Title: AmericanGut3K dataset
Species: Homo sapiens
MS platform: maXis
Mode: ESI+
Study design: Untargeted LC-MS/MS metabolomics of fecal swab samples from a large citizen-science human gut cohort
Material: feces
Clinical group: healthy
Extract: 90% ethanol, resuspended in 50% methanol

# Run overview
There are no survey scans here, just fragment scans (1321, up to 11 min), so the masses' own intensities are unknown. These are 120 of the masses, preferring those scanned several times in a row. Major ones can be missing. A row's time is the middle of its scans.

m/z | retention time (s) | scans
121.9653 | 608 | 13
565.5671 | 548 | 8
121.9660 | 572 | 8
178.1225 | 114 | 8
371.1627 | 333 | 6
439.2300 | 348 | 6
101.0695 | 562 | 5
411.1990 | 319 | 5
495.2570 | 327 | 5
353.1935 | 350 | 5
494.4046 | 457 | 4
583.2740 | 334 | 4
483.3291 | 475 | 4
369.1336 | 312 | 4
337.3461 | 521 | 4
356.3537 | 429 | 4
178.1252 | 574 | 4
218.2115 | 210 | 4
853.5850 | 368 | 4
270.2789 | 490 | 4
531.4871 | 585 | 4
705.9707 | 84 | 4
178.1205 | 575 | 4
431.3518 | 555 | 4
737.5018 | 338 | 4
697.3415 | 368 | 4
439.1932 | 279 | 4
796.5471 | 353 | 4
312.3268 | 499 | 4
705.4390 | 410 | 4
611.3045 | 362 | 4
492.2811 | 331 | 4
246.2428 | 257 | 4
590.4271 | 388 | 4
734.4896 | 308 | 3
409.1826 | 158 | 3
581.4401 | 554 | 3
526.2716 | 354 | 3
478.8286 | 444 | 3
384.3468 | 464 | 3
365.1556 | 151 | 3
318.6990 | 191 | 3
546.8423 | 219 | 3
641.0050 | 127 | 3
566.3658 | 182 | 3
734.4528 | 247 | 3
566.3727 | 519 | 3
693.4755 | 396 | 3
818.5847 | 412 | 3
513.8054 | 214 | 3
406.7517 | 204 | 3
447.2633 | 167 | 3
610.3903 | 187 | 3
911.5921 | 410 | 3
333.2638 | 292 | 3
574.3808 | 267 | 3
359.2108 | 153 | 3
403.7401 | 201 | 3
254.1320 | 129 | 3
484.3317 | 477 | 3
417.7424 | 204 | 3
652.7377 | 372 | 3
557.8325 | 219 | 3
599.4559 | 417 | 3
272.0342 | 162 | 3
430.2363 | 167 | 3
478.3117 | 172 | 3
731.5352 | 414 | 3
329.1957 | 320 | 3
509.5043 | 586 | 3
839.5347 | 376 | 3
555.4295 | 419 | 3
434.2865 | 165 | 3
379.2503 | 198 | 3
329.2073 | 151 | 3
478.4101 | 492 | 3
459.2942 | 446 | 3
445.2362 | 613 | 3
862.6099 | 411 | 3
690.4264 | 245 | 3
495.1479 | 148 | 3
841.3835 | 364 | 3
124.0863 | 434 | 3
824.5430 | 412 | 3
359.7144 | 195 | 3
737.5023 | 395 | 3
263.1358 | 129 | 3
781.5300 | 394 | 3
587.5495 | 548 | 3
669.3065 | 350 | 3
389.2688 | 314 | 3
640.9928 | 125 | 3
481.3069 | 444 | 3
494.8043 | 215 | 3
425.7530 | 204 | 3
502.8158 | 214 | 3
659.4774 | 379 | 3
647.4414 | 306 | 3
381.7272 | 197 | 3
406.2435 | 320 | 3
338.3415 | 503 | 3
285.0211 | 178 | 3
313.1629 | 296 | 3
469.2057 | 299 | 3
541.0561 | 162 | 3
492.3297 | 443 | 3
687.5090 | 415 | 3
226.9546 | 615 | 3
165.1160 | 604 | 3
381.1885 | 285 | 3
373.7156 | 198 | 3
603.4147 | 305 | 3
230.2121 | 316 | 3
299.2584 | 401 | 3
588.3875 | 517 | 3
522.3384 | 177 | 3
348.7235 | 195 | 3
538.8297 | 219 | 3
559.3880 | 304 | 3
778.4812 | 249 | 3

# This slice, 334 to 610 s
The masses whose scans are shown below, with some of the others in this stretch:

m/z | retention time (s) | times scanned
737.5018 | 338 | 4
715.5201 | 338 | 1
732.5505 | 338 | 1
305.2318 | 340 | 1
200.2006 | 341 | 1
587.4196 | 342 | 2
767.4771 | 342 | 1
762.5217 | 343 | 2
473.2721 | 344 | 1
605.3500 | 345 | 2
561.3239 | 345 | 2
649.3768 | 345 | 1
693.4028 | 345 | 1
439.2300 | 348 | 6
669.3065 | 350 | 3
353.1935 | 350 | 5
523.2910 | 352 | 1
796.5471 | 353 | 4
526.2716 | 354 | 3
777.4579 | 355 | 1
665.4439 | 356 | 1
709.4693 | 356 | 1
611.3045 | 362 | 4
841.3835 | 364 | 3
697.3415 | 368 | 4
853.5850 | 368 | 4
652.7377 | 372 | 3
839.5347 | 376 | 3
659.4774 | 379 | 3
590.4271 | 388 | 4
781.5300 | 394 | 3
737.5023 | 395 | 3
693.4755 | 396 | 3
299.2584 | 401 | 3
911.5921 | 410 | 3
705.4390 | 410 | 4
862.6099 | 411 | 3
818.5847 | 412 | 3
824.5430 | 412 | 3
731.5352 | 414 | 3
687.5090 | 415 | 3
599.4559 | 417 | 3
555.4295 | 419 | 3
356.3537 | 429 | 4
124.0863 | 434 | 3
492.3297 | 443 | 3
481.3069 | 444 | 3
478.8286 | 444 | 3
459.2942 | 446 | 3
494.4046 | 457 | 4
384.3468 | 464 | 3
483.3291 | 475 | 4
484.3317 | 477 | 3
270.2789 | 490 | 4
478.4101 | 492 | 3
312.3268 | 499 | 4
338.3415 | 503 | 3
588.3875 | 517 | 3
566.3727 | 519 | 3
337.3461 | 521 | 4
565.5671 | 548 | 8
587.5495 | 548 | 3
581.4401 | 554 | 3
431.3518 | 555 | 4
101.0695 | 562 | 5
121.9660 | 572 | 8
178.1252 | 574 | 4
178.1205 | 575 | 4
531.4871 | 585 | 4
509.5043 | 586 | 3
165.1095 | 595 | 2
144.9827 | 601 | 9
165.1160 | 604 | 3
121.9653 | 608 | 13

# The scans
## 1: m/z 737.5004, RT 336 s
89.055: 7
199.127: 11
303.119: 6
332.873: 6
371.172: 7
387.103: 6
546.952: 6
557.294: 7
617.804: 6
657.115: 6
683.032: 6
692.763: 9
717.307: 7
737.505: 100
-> Ion formula probably C36H74NaO13+. Another ion of the same compound would help confirm this.

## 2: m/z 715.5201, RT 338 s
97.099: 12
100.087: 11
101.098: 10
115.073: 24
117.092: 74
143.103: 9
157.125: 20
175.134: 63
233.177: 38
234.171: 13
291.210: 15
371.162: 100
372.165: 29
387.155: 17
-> Ion formula probably C36H75O13+. A better scan would help confirm this.

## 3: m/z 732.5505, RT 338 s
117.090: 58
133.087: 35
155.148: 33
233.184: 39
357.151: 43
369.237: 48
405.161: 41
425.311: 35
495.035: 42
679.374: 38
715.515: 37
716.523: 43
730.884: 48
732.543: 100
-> Ion formula probably C36H78NO13+. A better scan would help confirm this. Much of the strong signal is not assigned to this ion.

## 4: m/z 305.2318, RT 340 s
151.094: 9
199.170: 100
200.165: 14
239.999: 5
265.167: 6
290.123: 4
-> Tentatively 2-[2-(2-hydroxyethoxy)ethoxy]ethyl decanoate, CCCCCCCCCC(=O)OCCOCCOCCO (C16H32O5, [M+H]+). A better scan would help confirm this. Estimated probability 0.60.
Ranked candidates for C16H32O5 [M+H]+:
  0.60 2-[2-(2-hydroxyethoxy)ethoxy]ethyl decanoate, CCCCCCCCCC(=O)OCCOCCOCCO
  0.40 something else
Fragment ions:
  199.170 = C12H23O2+ (loss of C4H10O3)

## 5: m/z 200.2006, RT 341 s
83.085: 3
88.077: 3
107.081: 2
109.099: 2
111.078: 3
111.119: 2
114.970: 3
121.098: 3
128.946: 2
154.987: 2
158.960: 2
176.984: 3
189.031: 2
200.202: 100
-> Ion formula probably C12H26NO+.

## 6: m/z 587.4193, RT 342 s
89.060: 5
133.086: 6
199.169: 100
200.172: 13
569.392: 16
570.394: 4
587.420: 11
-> Formula candidates: C33H55N4O5+ 0.08.

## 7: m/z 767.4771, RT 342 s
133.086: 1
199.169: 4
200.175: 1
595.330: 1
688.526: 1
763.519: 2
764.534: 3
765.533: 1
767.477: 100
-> Tentatively CCCCCCCCCC(=O)OCCOCCOCCOCCOCCOCCOCCOCCOCCOCCOCCOCCOCCO (C36H72O15, [M+Na]+).

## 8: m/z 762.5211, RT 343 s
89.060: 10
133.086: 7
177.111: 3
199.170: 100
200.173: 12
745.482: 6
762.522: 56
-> Elutes with scan 7, and the two masses fit one molecule, C36H72O15, as [M+Na]+ there and [M+NH4]+ here. [M+NH4]+ of C36H72O15, probably CCCCCCCCCC(=O)OCCOCCOCCOCCOCCOCCOCCOCCOCCOCCOCCOCCOCCO. Estimated probability 0.72. Likely class: Fatty Acyls.
Ranked candidates for C36H72O15 [M+NH4]+:
  0.72 CCCCCCCCCC(=O)OCCOCCOCCOCCOCCOCCOCCOCCOCCOCCOCCOCCOCCO
  0.28 something else
Fragment ions:
  89.060 = C4H9O2+
  133.086 = C6H13O3+
  199.170 = C12H23O2+
  762.522 = C36H76NO15+ (precursor)

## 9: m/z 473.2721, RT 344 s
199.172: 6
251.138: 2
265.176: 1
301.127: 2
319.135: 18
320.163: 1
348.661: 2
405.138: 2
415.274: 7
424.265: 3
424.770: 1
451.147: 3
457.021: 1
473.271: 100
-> Ion formula probably C22H42NaO9+. A better scan would help confirm this. Estimated probability 0.74.
Fragment ions:
  265.176 = C14H26NaO3+
  301.127 = C12H22NaO7+ (loss of C10H20O2)
  319.135 = C12H24NaO8+ (loss of C10H18O)
  473.271 = C22H42NaO9+ (precursor)

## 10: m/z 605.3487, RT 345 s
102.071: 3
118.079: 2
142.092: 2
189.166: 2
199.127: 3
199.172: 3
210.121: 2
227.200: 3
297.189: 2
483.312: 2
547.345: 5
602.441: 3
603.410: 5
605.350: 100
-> Ion formula probably C28H54NaO12+. A better scan would help confirm this.

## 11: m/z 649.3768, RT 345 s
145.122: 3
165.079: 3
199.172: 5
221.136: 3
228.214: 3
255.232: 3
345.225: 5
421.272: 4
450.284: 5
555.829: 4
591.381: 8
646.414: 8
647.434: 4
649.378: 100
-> Ion formula probably C32H57O13+. A better scan would help confirm this.

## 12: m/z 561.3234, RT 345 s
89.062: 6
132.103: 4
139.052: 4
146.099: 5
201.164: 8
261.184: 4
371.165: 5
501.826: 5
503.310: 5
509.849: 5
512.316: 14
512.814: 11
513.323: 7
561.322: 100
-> Composition C26H50NaO11+; not identified further. A better scan would help confirm this.

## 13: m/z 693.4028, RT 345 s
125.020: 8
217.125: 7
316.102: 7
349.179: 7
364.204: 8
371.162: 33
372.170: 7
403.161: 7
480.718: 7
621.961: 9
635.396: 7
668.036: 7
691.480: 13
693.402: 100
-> Ion formula probably C32H62NaO14+. Another ion of the same compound would help confirm this.

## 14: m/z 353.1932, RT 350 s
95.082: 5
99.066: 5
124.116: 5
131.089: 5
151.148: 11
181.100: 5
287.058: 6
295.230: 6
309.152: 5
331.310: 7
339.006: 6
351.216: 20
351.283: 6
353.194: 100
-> Ion formula probably C17H30NaO6+. A better scan would help confirm this.

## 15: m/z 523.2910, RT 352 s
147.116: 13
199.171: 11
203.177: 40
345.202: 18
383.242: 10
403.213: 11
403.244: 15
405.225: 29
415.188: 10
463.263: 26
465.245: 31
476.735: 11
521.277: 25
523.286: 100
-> Ion formula probably C26H44NaO9+. A better scan would help confirm this. Estimated probability 0.57.
Fragment ions:
  147.116 = C11H15+
  345.202 = C19H30NaO4+ (loss of C7H14O5)
  403.213 = C23H31O6+
  403.244 = C22H36NaO5+ (loss of C4H8O4)
  463.263 = C24H40NaO7+ (loss of C2H4O2)
  523.286 = C26H44NaO9+ (precursor)

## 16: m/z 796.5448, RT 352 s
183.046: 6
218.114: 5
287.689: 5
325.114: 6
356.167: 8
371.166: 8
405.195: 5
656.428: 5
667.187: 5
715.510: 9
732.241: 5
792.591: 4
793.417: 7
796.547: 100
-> Ion formula probably C42H80NNaO9P+. Another ion of the same compound would help confirm this.

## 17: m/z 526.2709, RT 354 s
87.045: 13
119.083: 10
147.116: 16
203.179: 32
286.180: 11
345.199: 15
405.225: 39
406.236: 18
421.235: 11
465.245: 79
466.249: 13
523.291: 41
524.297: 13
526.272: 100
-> Small ions: 147.116 C11H15+, 87.045 C4H7O2+.

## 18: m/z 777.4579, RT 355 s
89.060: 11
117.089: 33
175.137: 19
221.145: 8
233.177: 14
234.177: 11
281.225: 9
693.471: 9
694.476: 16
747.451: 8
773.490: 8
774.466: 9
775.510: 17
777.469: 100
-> Ion formula probably C37H70NaO15+. Another ion of the same compound would help confirm this.

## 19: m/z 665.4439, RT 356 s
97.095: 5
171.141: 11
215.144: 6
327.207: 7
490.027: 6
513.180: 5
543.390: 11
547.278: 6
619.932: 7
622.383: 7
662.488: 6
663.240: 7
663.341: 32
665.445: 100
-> Ion formula probably C32H66NaO12+. Another ion of the same compound would help confirm this.

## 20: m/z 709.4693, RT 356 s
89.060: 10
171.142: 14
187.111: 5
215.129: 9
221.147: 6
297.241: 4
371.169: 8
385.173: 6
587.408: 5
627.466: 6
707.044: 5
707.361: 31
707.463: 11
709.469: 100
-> Ion formula probably C34H70NaO13+. Another ion of the same compound would help confirm this.

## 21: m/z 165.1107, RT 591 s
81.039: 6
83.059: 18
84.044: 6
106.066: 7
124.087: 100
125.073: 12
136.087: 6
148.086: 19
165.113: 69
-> Small ions: 148.086 C8H10N3+.

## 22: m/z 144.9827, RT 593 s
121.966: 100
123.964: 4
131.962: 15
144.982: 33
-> Reads as inorganic or metal-containing ion. Estimated probability 0.80.

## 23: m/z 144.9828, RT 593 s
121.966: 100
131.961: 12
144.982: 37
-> Reads as inorganic or metal-containing ion. Estimated probability 0.80.

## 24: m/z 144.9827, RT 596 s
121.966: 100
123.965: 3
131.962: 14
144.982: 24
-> Reads as inorganic or metal-containing ion. Estimated probability 0.80.

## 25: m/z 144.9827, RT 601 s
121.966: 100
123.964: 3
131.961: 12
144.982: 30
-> Reads as inorganic or metal-containing ion. Estimated probability 0.80.

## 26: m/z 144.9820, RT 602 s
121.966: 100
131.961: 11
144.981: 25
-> Reads as inorganic or metal-containing ion. Estimated probability 0.80.

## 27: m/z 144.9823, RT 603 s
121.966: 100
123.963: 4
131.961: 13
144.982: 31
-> Reads as inorganic or metal-containing ion. Estimated probability 0.80.

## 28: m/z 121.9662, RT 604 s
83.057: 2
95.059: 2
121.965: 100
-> Reads as inorganic or metal-containing ion. A better scan would help confirm this. Estimated probability 0.56.

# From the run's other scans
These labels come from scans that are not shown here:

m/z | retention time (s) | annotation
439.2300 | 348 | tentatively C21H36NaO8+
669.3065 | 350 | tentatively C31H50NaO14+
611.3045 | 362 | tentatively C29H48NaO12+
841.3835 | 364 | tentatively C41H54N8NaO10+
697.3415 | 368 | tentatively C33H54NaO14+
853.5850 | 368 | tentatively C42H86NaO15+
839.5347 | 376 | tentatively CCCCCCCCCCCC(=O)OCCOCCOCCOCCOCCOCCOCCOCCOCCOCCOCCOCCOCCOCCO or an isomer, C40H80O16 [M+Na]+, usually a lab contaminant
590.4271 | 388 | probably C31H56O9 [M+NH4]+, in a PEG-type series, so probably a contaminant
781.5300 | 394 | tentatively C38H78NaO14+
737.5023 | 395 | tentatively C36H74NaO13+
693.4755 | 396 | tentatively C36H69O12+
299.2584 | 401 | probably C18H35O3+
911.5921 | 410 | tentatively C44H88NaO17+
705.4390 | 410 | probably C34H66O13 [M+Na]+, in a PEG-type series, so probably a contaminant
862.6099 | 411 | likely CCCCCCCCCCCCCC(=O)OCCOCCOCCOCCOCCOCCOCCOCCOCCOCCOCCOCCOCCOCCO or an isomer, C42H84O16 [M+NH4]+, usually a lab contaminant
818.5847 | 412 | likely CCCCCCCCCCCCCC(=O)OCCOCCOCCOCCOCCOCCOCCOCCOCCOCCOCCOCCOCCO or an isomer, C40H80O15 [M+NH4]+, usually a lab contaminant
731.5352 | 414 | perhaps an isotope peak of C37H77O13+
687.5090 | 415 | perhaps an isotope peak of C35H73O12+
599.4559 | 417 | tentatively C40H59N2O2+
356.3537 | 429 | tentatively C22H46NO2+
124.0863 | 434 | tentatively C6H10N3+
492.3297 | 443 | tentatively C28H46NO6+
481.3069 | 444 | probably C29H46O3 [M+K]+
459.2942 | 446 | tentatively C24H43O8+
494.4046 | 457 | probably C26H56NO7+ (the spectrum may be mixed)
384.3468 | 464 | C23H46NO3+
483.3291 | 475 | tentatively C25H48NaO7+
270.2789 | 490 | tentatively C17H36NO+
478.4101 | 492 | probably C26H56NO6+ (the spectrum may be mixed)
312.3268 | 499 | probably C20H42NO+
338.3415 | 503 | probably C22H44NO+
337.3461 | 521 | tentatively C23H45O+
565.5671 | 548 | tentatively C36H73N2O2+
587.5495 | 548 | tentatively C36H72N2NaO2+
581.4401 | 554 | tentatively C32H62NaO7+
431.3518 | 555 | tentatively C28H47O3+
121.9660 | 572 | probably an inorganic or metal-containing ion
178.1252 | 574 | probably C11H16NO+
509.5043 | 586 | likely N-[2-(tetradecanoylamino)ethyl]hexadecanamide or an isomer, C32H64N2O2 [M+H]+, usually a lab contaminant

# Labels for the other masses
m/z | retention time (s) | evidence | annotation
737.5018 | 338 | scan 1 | tentatively C36H74NaO13+
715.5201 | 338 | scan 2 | tentatively C36H75O13+
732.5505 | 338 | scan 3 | tentatively C36H78NO13+ (the spectrum may be mixed)
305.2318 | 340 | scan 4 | tentatively 2-[2-(2-hydroxyethoxy)ethoxy]ethyl decanoate, C16H32O5 [M+H]+, usually a lab contaminant
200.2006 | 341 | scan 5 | tentatively C12H26NO+
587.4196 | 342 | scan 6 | unassigned
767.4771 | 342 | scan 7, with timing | probably [M+Na]+ of the molecule that gives 762.5217 (C36H72O15), usually a lab contaminant
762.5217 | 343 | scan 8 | likely CCCCCCCCCC(=O)OCCOCCOCCOCCOCCOCCOCCOCCOCCOCCOCCOCCOCCO, C36H72O15 [M+NH4]+, usually a lab contaminant
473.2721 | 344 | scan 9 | tentatively C22H42NaO9+
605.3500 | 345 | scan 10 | tentatively C28H54NaO12+
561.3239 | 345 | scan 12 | probably C26H50NaO11+
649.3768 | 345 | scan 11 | tentatively C32H57O13+
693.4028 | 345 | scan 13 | tentatively C32H62NaO14+
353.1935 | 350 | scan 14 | tentatively C17H30NaO6+
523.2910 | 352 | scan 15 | tentatively C26H44NaO9+
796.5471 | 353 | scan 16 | tentatively C42H80NNaO9P+
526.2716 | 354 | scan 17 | unassigned
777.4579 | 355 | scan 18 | tentatively C37H70NaO15+
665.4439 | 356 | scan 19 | tentatively C32H66NaO12+
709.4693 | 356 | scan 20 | tentatively C34H70NaO13+
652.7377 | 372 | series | probably an ethoxylated polymer, one of a series 44.026 Da apart in neutral mass
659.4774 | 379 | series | probably an ethoxylated polymer, one of a series 44.026 Da apart in neutral mass
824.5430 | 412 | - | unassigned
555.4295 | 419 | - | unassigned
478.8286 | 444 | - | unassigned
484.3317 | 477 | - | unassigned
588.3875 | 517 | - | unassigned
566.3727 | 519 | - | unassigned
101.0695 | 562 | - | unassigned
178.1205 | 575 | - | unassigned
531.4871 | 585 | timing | probably [M+Na]+ of the molecule that gives 509.5043 (C32H64N2O2), usually a lab contaminant
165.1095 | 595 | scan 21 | unassigned
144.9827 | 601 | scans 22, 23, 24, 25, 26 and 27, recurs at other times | probably an inorganic or metal-containing ion (perhaps background, or a peak's tail)
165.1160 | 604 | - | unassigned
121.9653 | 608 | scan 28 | probably an inorganic or metal-containing ion

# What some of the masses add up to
- At 343 s, 2 masses probably come from one molecule, likely CCCCCCCCCC(=O)OCCOCCOCCOCCOCCOCCOCCOCCOCCOCCOCCOCCOCCO (C36H72O15), usually a lab contaminant: 762.5217 [M+NH4]+ and 767.4771 [M+Na]+.
- At 586 s, 2 masses probably come from one molecule, likely N-[2-(tetradecanoylamino)ethyl]hexadecanamide or an isomer (C32H64N2O2), usually a lab contaminant: 509.5043 [M+H]+ and 531.4871 [M+Na]+.